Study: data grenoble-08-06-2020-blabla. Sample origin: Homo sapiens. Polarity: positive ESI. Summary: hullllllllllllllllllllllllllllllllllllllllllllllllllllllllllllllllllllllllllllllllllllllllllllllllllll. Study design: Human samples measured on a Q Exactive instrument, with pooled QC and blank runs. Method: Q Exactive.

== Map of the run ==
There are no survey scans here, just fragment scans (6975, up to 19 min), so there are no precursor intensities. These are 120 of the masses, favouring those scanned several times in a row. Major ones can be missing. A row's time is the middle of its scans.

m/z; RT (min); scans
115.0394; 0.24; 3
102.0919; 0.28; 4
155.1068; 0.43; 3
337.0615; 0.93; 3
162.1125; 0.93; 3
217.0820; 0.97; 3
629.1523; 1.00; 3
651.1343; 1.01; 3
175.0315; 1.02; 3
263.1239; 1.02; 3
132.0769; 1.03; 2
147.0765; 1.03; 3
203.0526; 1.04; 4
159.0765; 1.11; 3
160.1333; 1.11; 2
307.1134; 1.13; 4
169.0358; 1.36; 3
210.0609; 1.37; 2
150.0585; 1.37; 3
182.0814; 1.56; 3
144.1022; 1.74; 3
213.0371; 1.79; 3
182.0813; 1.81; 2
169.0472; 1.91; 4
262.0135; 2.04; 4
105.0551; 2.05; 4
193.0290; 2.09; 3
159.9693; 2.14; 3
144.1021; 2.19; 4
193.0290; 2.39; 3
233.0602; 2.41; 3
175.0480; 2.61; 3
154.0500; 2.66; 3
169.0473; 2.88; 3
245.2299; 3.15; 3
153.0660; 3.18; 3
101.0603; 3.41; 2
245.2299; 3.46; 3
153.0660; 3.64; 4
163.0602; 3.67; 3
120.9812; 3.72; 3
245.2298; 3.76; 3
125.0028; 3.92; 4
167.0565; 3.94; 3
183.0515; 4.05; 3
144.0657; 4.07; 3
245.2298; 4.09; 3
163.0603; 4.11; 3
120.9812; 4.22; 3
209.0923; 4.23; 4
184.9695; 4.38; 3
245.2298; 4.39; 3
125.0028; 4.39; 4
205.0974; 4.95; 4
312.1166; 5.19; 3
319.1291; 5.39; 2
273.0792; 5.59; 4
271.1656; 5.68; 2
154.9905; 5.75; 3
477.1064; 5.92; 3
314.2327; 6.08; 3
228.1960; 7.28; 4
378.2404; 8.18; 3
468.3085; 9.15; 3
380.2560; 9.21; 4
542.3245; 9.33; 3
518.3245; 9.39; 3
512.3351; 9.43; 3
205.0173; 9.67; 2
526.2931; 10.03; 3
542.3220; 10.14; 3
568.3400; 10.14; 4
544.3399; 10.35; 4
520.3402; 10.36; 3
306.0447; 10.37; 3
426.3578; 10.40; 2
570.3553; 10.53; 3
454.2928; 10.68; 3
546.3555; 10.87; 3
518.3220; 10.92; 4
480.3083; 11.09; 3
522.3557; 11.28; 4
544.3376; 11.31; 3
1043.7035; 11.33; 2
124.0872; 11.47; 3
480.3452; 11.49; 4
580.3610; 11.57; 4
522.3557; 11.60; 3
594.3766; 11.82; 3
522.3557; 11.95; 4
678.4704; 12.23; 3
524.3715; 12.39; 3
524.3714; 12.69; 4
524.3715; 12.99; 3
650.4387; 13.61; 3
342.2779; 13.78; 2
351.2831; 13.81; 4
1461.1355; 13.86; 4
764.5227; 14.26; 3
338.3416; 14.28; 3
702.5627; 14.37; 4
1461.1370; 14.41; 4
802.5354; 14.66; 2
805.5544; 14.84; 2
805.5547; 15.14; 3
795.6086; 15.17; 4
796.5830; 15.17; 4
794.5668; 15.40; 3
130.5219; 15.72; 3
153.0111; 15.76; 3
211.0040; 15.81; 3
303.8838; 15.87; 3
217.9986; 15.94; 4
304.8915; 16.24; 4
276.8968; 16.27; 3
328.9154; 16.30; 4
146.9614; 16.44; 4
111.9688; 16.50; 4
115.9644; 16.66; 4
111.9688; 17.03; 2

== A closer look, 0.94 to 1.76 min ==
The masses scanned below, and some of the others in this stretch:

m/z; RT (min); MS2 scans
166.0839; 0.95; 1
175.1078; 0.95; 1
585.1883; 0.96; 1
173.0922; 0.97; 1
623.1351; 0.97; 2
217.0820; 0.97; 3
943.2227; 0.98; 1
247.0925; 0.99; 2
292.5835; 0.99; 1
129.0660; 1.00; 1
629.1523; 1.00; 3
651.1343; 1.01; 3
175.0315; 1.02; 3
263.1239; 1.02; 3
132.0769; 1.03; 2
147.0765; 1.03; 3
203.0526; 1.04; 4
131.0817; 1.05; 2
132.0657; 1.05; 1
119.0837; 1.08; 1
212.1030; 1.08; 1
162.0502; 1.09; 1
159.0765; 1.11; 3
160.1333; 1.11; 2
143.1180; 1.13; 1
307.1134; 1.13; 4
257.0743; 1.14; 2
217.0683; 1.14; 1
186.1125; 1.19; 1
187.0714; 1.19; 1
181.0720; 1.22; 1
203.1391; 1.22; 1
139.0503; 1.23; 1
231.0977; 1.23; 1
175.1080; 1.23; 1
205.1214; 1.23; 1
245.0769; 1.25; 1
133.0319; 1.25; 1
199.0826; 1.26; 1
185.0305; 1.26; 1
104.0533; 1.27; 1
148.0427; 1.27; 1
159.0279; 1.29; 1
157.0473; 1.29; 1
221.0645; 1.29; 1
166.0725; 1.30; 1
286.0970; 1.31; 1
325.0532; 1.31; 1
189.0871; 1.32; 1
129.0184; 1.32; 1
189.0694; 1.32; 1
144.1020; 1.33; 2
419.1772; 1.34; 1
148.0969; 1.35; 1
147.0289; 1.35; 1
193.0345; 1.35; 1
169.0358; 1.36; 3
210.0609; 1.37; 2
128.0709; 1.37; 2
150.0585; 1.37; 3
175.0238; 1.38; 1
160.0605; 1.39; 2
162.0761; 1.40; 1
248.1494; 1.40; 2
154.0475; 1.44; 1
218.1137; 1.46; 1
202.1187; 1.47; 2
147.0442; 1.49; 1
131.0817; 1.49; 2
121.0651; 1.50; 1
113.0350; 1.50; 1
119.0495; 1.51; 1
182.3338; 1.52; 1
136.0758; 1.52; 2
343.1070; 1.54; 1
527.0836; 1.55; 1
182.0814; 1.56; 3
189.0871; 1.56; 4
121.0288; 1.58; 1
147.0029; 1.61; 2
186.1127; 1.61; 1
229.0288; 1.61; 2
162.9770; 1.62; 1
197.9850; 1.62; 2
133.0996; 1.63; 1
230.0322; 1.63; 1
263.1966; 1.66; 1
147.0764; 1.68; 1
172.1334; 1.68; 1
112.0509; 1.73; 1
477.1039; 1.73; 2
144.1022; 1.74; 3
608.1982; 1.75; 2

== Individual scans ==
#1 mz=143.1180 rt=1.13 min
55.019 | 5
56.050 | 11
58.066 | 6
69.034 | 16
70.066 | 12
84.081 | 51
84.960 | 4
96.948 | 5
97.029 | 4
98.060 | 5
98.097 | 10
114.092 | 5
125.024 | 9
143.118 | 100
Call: The ion is C7H15N2O+.
Peak assignments: 55.019 C3H3O+ (C4H12N2 lost) | 56.050 C3H6N+ (C4H9NO lost) | 58.066 C3H8N+ (C4H7NO lost) | 69.034 C4H5O+ (C3H10N2 lost) | 70.066 C4H8N+ (C3H7NO lost) | 84.081 C5H10N+ (C2H5NO lost) | 98.060 C5H8NO+ (C2H7N lost) | 98.097 C6H12N+ (CH3NO lost) | 114.092 C6H12NO+ (CH3N lost) | 143.118 precursor

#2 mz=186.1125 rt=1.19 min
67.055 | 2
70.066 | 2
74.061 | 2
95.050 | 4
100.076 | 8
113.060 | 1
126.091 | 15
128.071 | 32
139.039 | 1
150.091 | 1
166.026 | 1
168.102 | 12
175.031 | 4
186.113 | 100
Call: The ion is C9H16NO3+.
Peak assignments: 67.055 C5H7+ | 70.066 C4H8N+ | 74.061 C3H8NO+ | 95.050 C6H7O+ (C3H9NO2 lost) | 100.076 C5H10NO+ (C4H6O2 lost) | 113.060 C6H9O2+ (C3H7NO lost) | 126.091 C7H12NO+ (C2H4O2 lost) | 128.071 C6H10NO2+ (C3H6O lost) | 168.102 C9H14NO2+ (H2O lost) | 186.113 precursor

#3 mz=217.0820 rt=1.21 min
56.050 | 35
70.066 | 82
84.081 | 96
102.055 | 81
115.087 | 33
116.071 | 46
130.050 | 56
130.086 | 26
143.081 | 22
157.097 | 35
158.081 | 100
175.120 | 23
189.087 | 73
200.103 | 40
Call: The ion is C8H13N2O5+.
Possible structures for C8H14N2O6 [M+H-H2O]+ (probability): 0.15 Ethylenediaminetriacetic acid, O=C(O)CNCCN(CC(=O)O)CC(=O)O | 0.85 not listed
Peak assignments: 56.050 C3H6N+ | 70.066 C4H8N+ | 84.081 C5H10N+ | 102.055 C4H8NO2+ | 115.087 C5H11N2O+ | 116.071 C5H10NO2+ | 130.050 C5H8NO3+ (C3H5NO2 lost) | 130.086 C6H12NO2+ (C2HNO3 lost) | 143.081 C6H11N2O2+ (C2H2O3 lost) | 158.081 C7H12NO3+ (CHNO2 lost) | 189.087 C7H13N2O4+ (CO lost)

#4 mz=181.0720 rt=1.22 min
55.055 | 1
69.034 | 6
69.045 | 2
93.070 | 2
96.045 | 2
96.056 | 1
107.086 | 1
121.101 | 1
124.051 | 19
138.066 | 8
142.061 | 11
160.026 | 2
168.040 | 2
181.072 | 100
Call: C7H9N4O2+; most likely C7H8N4O2 as [M+H]+. No structure assigned.
Possible structures for C7H8N4O2 [M+H]+ (probability): 0.10 1-methyl-8-methylidene-7,9-dihydro-3H-purine-2,6-dione, C=C1Nc2[nH]c(=O)n(C)c(=O)c2N1 | 0.08 Paraxanthine, Cn1c(O)nc2ncn(C)c2c1=O | 0.05 Theophylline, Cn1c(=O)c2[nH]cnc2n(C)c1=O | 0.03 1,9-dimethyl-3H-purine-2,6-dione, Cn1c(=O)[nH]c2c(ncn2C)c1=O | 0.74 not listed
Peak assignments: 55.055 C4H7+ | 69.034 C4H5O+ | 69.045 C3H5N2+ | 96.045 C5H6NO+ (C2H3N3O lost) | 96.056 C4H6N3+ (C3H3NO2 lost) | 124.051 C5H6N3O+ (C2H3NO lost) | 138.066 C6H8N3O+ (HNCO lost) | 142.061 C5H8N3O2+ (C2HN lost) | 181.072 precursor

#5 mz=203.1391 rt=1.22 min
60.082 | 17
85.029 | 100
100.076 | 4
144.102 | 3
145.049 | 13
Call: The ion is C9H19N2O3+.
Possible structures for C9H19N2O3 [M]+ (probability): 0.07 3-acetamido-4-(trimethylazaniumyl)butanoate, CC(=O)NC(CC(=O)O)C[N+](C)(C)C | 0.04 (2-acetyloxy-4-amino-4-oxobutyl)-trimethylazanium, CC(=O)OC(CC(N)=O)C[N+](C)(C)C | 0.89 not listed
Peak assignments: 60.082 C3H10N+ | 85.029 C4H5O2+

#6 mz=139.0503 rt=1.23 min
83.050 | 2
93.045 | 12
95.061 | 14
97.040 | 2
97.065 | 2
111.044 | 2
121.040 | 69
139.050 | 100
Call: [M+H]+, C6H6N2O2, O=C(O)C=Cc1cnc[nH]1, Urocanic acid [level 2].
Peak assignments: 93.045 C5H5N2+ (CH2O2 lost) | 95.061 C5H7N2+ (CO2 lost) | 97.040 C4H5N2O+ (C2H2O lost) | 121.040 C6H5N2O+ (H2O lost) | 139.050 precursor

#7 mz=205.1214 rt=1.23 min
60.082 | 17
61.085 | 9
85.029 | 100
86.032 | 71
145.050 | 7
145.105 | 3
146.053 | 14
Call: By mass alone: 85.029 C4H5O2+, 60.082 C3H10N+. Possible markers: 85.029 (the acylcarnitine marker). Formula: undetermined. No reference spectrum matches.

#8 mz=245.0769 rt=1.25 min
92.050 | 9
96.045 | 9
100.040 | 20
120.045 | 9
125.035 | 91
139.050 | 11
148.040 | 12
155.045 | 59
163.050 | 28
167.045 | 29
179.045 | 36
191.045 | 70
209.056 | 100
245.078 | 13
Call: Putatively Pseudouridine (C9H12N2O6, [M+H]+): OCC1OC(c2cnc(O)nc2O)C(O)C1O.
Peak assignments: 92.050 C6H6N+ | 96.045 C5H6NO+ | 100.040 C4H6NO2+ | 120.045 C7H6NO+ | 125.035 C5H5N2O2+ | 139.050 C6H7N2O2+ | 148.040 C8H6NO2+ | 155.045 C6H7N2O3+ (C3H6O3 lost) | 163.050 C8H7N2O2+ | 167.045 C7H7N2O3+ (C2H6O3 lost) | 179.045 C8H7N2O3+ | 191.045 C9H7N2O3+ (3 H2O lost) | 209.056 C9H9N2O4+ (2 H2O lost) | 245.078 precursor

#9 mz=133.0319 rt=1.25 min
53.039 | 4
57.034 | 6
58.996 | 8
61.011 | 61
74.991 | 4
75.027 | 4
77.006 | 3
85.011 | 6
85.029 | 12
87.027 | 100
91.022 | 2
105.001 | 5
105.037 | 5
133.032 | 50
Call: C5H9O2S+; most likely C5H8O2S as [M+H]+. No structure assigned.
Possible structures for C5H8O2S [M+H]+ (probability): 0.42 3-methylsulfanyloxolan-2-one, CSC1CCOC1=O | 0.58 not listed
Peak assignments: 57.034 C3H5O+ (C2H4OS lost) | 58.996 C2H3S+ (C3H6O2 lost) | 61.011 C2H5S+ (C3H4O2 lost) | 74.991 C2H3OS+ (C3H6O lost) | 85.011 C4H5S+ (CH4O2 lost) | 85.029 C4H5O2+ (CH4S lost) | 87.027 C4H7S+ (CH2O2 lost) | 105.001 C3H5O2S+ (C2H4 lost) | 105.037 C4H9OS+ (CO lost) | 133.032 precursor

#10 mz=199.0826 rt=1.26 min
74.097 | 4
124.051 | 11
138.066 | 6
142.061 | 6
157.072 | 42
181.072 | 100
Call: C7H11N4O3+; most likely C7H10N4O3 as [M+H]+. No structure assigned.
Peak assignments: 124.051 C5H6N3O+ (C2H5NO2 lost) | 138.066 C6H8N3O+ (CH3NO2 lost) | 142.061 C5H8N3O2+ (C2H3NO lost) | 157.072 C5H9N4O2+ (C2H2O lost) | 181.072 C7H9N4O2+ (H2O lost)

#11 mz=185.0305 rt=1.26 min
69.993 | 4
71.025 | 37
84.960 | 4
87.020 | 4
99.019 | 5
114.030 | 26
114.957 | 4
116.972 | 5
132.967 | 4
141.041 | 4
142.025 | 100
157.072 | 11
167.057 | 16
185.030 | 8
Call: C5H5N4O4+; most likely C5H4N4O4 as [M+H]+. No structure assigned. Likely class: Imidazopyrimidines.
Possible structures for C5H4N4O4 [M+H]+ (probability): 0.36 5-Hydroxyisourate, O=C1N=C(O)C2(O)NC(O)=NC2=N1 | 0.22 1,3,6,8-Tetraazaspiro[4.4]nonane-2,4,7,9-tetrone, O=C1NC(=O)C2(N1)NC(=O)NC2=O | 0.10 4-hydroxy-3,9-dihydropurine-2,6,8-trione, O=C1N=C2C(=O)NC(=O)NC2(O)N1 | 0.07 O=C1NC(=O)C23NC(=O)NC2(N1)O3 | 0.07 8,8-dihydroxy-3H-purine-2,6-dione, O=c1[nH]c(=O)c2c([nH]1)=NC(O)(O)N=2 | 0.18 not listed
Peak assignments: 69.993 C2NO2+ | 71.025 C2H3N2O+ | 99.019 C3H3N2O2+ (C2H2N2O2 lost) | 114.030 C3H4N3O2+ (C2HNO2 lost) | 142.025 C4H4N3O3+ (HNCO lost) | 185.030 precursor

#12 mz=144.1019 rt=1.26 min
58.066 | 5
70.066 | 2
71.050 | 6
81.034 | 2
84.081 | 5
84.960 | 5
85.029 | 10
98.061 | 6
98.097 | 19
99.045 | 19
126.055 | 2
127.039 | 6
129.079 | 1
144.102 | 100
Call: The ion is C7H14NO2+.
Peak assignments: 58.066 C3H8N+ (C4H6O2 lost) | 70.066 C4H8N+ (C3H6O2 lost) | 71.050 C4H7O+ (C3H7NO lost) | 81.034 C5H5O+ | 84.081 C5H10N+ (C2H4O2 lost) | 85.029 C4H5O2+ (C3H9N lost) | 98.061 C5H8NO+ (C2H6O lost) | 98.097 C6H12N+ (CH2O2 lost) | 99.045 C5H7O2+ (C2H7N lost) | 144.102 precursor

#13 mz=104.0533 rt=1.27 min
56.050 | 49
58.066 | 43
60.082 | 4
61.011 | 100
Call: The ion is C4H10NS+. Possibly formed in the source.
Peak assignments: 56.050 C3H6N+ (CH4S lost) | 58.066 C3H8N+ (CH2S lost) | 61.011 C2H5S+ (C2H5N lost)

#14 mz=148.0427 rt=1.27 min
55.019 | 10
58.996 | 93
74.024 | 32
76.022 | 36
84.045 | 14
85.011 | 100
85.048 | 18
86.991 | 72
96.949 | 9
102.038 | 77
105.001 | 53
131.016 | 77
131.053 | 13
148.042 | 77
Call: Precursor loses NH3 to 131.016, CH2O2 to 102.038. By mass alone: 84.045 C4H6NO+, 74.024 C2H4NO2+. Formula: undetermined. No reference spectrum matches.

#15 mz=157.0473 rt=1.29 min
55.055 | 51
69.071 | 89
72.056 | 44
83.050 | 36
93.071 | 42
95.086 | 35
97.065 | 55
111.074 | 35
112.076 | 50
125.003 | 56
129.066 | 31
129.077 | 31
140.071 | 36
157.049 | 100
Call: Formula: undetermined. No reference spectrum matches.

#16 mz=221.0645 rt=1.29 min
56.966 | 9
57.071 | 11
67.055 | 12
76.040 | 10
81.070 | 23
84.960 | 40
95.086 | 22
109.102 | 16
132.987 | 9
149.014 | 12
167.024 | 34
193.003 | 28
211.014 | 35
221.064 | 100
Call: Elutes with scan 10, and together they fit one molecule, C7H10N4O3, as [M+H]+ there and [M+Na]+ here. The ion is then C7H10N4NaO3+.

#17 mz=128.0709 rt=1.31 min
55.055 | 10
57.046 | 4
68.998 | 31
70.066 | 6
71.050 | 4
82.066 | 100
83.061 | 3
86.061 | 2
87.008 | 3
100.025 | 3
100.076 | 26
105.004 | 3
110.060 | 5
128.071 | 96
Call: The ion is C6H10NO2+.
Peak assignments: 55.055 C4H7+ (C2H3NO2 lost) | 68.998 C3HO2+ (C3H9N lost) | 70.066 C4H8N+ (C2H2O2 lost) | 82.066 C5H8N+ (CH2O2 lost) | 100.076 C5H10NO+ (CO lost) | 110.060 C6H8NO+ (H2O lost) | 128.071 precursor

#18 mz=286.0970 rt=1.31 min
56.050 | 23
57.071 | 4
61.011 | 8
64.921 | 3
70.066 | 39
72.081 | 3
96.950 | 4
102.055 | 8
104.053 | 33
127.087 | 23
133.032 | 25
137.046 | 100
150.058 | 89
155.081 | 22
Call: By mass alone: 127.087 C6H11N2O+, 102.055 C4H8NO2+, 70.066 C4H8N+. Possible markers: 70.066 (proline immonium). Formula: undetermined. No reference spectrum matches.

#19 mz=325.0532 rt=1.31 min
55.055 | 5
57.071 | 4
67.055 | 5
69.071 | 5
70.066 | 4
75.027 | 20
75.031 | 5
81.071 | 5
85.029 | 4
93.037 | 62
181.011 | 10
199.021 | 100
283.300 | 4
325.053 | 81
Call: By mass alone: 69.071 C5H9+, 67.055 C5H7+. Formula: undetermined. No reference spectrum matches.

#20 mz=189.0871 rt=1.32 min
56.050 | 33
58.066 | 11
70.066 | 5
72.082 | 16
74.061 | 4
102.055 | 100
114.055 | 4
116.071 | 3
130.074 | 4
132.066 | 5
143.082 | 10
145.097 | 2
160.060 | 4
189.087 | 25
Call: The ion is C7H13N2O4+. Possibly formed in the source.
Peak assignments: 56.050 C3H6N+ | 58.066 C3H8N+ | 70.066 C4H8N+ | 72.082 C4H10N+ | 102.055 C4H8NO2+ (C3H5NO2 lost) | 114.055 C5H8NO2+ (C2H5NO2 lost) | 132.066 C5H10NO3+ (C2H3NO lost) | 143.082 C6H11N2O2+ (CH2O2 lost) | 189.087 precursor

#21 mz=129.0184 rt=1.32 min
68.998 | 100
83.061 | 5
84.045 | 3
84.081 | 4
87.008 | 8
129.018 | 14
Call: The ion is C5H5O4+. Another ion of the same compound would help confirm this.
Peak assignments: 68.998 C3HO2+ (C2H4O2 lost) | 87.008 C3H3O3+ (C2H2O lost) | 129.018 precursor

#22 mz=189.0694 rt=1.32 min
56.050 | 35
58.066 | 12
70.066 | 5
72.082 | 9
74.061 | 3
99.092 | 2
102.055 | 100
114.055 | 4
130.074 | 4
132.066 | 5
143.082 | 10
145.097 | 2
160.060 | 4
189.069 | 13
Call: The ion is C7H13N2O2S+. Another ion of the same compound would help confirm this.
Peak assignments: 56.050 C3H6N+ | 58.066 C3H8N+ | 70.066 C4H8N+ | 72.082 C4H10N+ | 102.055 C4H8NO2+ (C3H5NS lost) | 114.055 C5H8NO2+ (C2H5NS lost) | 143.082 C6H11N2O2+ (CH2S lost) | 189.069 precursor

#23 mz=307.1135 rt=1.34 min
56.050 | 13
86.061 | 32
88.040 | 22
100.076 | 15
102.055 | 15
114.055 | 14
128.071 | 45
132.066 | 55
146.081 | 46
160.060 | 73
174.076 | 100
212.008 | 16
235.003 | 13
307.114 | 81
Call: C11H19N2O8+; most likely C11H18N2O8 as [M+H]+. No structure assigned.
Possible structures for C11H18N2O8 [M+H]+ (probability): 0.14 CC(C(=O)O)N(CCN(CC(=O)O)CC(=O)O)CC(=O)O | 0.04 COC(=O)CN(CCN(CC(=O)O)CC(=O)O)CC(=O)O (in silico) | 0.03 CC(CN(CC(=O)O)CC(=O)O)N(CC(=O)O)CC(=O)O | 0.79 not listed
Peak assignments: 56.050 C3H6N+ | 86.061 C4H8NO+ | 88.040 C3H6NO2+ | 100.076 C5H10NO+ | 102.055 C4H8NO2+ | 114.055 C5H8NO2+ | 128.071 C6H10NO2+ | 132.066 C5H10NO3+ | 146.081 C6H12NO3+ | 160.060 C6H10NO4+ | 174.076 C7H12NO4+ | 307.114 precursor

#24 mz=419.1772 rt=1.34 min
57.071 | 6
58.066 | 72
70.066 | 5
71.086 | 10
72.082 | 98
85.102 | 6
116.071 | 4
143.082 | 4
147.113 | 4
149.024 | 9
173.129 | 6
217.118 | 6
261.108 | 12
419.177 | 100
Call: By mass alone: 85.102 C6H13+, 72.082 C4H10N+, 71.086 C5H11+, 57.071 C4H9+. Formula: undetermined. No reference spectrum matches.

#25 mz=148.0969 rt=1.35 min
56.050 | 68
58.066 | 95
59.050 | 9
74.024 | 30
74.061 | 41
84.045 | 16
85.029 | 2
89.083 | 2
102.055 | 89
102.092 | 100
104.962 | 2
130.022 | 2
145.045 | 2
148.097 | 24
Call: The ion is C6H14NO3+.
Peak assignments: 56.050 C3H6N+ (C3H8O3 lost) | 58.066 C3H8N+ (C3H6O3 lost) | 59.050 C3H7O+ (C3H7NO2 lost) | 74.024 C2H4NO2+ (C4H10O lost) | 74.061 C3H8NO+ (C3H6O2 lost) | 84.045 C4H6NO+ | 102.055 C4H8NO2+ (C2H6O lost) | 102.092 C5H12NO+ (CH2O2 lost) | 148.097 precursor

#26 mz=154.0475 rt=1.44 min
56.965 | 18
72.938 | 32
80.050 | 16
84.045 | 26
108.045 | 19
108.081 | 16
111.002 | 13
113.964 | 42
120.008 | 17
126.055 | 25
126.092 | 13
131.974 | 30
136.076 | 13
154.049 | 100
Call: The ion is C5H9NNaO3+. Another ion of the same compound would help confirm this.

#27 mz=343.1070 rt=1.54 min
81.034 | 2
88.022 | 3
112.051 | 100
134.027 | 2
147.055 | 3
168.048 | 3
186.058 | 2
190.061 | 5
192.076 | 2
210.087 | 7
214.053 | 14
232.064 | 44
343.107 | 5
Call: C13H19N4O5S+; most likely C13H18N4O5S as [M+H]+. No structure assigned.
Possible structures for C13H18N4O5S [M+H]+ (probability): 0.44 Nc1ccn(C2OC(CSCCC(N)C(=O)O)=CC2O)c(=O)n1 | 0.56 not listed
Peak assignments: 112.051 C4H6N3O+ | 190.061 C9H8N3O2+ | 210.087 C9H12N3O3+ | 214.053 C9H12NO3S+ | 343.107 precursor

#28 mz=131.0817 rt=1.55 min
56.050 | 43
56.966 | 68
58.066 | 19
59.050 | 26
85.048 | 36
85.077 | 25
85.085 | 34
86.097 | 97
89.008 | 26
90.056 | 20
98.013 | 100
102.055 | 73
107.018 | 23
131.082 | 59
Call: C5H11N2O2+; most likely C5H10N2O2 as [M+H]+. No structure assigned. Much of the strong signal is not assigned to this ion.

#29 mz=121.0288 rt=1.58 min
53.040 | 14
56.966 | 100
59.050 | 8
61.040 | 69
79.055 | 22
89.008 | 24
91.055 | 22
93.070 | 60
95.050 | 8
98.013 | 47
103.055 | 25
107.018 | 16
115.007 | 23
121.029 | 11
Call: Best ion formula, uncertain: C7H5O2+. This spectrum alone may not be enough to confirm it. Much of the strong signal is not assigned to this ion.

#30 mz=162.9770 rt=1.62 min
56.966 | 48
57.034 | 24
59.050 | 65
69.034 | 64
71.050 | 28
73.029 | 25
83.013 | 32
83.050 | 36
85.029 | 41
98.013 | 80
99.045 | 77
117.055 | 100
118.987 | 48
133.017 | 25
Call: Precursor loses CO2 to 118.987. Formula: undetermined. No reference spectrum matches.

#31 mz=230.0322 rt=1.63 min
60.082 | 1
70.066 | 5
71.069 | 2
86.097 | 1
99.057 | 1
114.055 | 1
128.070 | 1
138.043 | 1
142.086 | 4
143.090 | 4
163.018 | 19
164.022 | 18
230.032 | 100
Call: By mass alone: 70.066 C4H8N+, 60.082 C3H10N+. Possible markers: 70.066 (proline immonium). Formula: undetermined. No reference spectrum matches.

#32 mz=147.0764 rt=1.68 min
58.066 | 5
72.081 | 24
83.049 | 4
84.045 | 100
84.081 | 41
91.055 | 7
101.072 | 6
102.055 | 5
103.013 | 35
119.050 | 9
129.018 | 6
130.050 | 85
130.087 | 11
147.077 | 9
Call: [M+H]+ of C5H10N2O3, probably Glutamine, NC(=O)CCC(N)C(=O)O.
Possible structures for C5H10N2O3 [M+H]+ (probability): 0.89 Glutamine, NC(=O)CCC(N)C(=O)O | 0.11 not listed
Peak assignments: 58.066 C3H8N+ (C2H3NO3 lost) | 72.081 C4H10N+ (CHNO3 lost) | 84.045 C4H6NO+ (CH5NO2 lost) | 101.072 C4H9N2O+ (CH2O2 lost) | 102.055 C4H8NO2+ (CH3NO lost) | 103.013 C2H3N2O3+ (C3H8 lost) | 130.050 C5H8NO3+ (NH3 lost) | 147.077 precursor

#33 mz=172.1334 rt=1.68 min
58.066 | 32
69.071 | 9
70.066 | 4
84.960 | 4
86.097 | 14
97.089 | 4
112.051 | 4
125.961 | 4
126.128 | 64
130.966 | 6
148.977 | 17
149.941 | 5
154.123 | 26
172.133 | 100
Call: C9H18NO2+; most likely C9H17NO2 as [M+H]+. No structure assigned.
Peak assignments: 58.066 C3H8N+ | 69.071 C5H9+ | 70.066 C4H8N+ | 86.097 C5H12N+ (C4H6O2 lost) | 126.128 C8H16N+ (CH2O2 lost) | 154.123 C9H16NO+ (H2O lost) | 172.133 precursor

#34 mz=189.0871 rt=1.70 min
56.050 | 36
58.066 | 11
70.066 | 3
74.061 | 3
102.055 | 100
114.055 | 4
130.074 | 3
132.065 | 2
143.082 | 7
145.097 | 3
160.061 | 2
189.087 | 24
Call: [M+H]+ of C7H12N2O4; best candidate, uncertain: 2-[3-(carboxymethyl)imidazolidin-1-yl]acetic acid, O=C(O)CN1CCN(CC(=O)O)C1. Likely class: Carboxylic acids and derivatives.
Possible structures for C7H12N2O4 [M+H]+ (probability): 0.63 2-[3-(carboxymethyl)imidazolidin-1-yl]acetic acid, O=C(O)CN1CCN(CC(=O)O)C1 | 0.37 not listed
Peak assignments: 56.050 C3H6N+ | 58.066 C3H8N+ | 102.055 C4H8NO2+ (C3H5NO2 lost) | 143.082 C6H11N2O2+ (CH2O2 lost) | 189.087 precursor

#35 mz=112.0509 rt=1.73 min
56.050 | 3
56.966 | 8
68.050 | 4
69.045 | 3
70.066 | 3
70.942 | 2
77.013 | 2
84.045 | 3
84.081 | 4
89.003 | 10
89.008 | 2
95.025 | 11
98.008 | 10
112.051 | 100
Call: C4H6N3O+; most likely C4H5N3O as [M+H]+. No structure assigned.

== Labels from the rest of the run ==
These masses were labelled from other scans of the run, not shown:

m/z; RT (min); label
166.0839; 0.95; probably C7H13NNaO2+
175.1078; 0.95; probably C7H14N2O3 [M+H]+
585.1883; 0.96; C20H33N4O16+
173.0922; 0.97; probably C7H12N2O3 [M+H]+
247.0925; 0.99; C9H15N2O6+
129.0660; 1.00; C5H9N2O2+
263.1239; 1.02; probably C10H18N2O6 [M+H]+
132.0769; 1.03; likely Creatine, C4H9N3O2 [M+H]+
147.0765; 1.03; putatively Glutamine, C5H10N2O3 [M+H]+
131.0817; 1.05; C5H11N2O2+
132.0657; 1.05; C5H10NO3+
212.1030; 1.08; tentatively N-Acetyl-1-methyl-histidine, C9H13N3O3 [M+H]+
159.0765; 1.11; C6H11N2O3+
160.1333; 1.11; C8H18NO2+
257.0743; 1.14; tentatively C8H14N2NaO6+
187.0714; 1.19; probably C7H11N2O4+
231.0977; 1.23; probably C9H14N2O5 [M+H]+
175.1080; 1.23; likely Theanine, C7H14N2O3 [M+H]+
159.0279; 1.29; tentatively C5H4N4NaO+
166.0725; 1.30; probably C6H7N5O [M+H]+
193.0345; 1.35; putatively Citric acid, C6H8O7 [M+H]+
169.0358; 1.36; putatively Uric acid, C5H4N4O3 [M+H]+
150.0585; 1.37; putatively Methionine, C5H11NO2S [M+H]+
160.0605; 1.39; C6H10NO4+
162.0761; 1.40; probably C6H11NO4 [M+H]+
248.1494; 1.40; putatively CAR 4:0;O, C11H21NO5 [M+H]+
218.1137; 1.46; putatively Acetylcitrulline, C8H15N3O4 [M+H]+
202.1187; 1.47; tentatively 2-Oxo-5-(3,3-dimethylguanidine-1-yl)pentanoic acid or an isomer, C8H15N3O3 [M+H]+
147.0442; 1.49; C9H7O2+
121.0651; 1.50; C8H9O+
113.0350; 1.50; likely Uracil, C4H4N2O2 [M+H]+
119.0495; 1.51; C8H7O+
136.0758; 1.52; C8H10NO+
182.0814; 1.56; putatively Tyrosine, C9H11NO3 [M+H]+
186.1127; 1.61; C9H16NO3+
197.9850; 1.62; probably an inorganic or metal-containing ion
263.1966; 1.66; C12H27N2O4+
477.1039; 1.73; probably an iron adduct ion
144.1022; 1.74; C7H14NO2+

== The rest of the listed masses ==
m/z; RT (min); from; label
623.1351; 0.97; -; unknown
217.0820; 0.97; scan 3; C8H13N2O5+
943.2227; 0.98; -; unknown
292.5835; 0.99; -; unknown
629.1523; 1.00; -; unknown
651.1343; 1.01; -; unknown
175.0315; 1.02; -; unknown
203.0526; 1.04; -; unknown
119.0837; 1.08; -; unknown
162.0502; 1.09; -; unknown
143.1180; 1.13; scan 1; C7H15N2O+
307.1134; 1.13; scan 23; probably C11H18N2O8 [M+H]+
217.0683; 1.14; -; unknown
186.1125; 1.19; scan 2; C9H16NO3+
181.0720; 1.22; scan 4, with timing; probably [M+H-H2O]+ of the molecule that gives 199.0826 (C7H10N4O3)
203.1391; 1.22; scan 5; C9H19N2O3+
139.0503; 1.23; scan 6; putatively Urocanic acid, C6H6N2O2 [M+H]+
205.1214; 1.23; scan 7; unknown
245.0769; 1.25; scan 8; putatively Pseudouridine, C9H12N2O6 [M+H]+
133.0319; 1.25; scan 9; probably C5H8O2S [M+H]+
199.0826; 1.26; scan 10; probably C7H10N4O3 [M+H]+
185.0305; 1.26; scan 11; probably C5H4N4O4 [M+H]+
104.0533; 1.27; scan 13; C4H10NS+
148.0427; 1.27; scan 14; unknown
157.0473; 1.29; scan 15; unknown
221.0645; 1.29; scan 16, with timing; probably [M+Na]+ of the molecule that gives 199.0826 (C7H10N4O3)
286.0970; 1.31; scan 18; unknown
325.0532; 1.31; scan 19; unknown
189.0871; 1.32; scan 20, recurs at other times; C7H13N2O4+ (perhaps background, or a peak's tail)
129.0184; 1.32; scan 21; probably C5H5O4+
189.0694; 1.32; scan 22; probably C7H13N2O2S+
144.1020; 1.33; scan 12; C7H14NO2+
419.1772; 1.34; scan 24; unknown
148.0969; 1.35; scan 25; C6H14NO3+
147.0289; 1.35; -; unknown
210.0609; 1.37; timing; probably [M+NH4]+ of the molecule that gives 193.0345 (putatively Citric acid)
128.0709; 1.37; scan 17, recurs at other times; C6H10NO2+ (perhaps background, or a peak's tail)
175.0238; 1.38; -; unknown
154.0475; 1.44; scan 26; probably C5H9NNaO3+
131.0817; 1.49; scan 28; probably C5H10N2O2 [M+H]+ (the spectrum may be mixed)
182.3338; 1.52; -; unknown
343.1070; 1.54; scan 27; probably C13H18N4O5S [M+H]+
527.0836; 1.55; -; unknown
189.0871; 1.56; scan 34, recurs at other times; tentatively 2-[3-(carboxymethyl)imidazolidin-1-yl]acetic acid, C7H12N2O4 [M+H]+ (perhaps background, or a peak's tail)
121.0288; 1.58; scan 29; tentatively C7H5O2+ (the spectrum may be mixed)
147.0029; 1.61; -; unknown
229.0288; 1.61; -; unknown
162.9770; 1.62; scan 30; unknown
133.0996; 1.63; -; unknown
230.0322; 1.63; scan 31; unknown
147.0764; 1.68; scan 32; likely Glutamine, C5H10N2O3 [M+H]+
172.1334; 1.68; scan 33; probably C9H17NO2 [M+H]+
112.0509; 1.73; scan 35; probably C4H5N3O [M+H]+
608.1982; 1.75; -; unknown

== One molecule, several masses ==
- At 1.26 min, 3 masses probably come from one molecule, C7H10N4O3: 199.0826 [M+H]+, 221.0645 [M+Na]+ and 181.0720 [M+H-H2O]+.
- At 1.35 min, 2 masses probably come from one molecule, putatively Citric acid (C6H8O7): 193.0345 [M+H]+ and 210.0609 [M+NH4]+.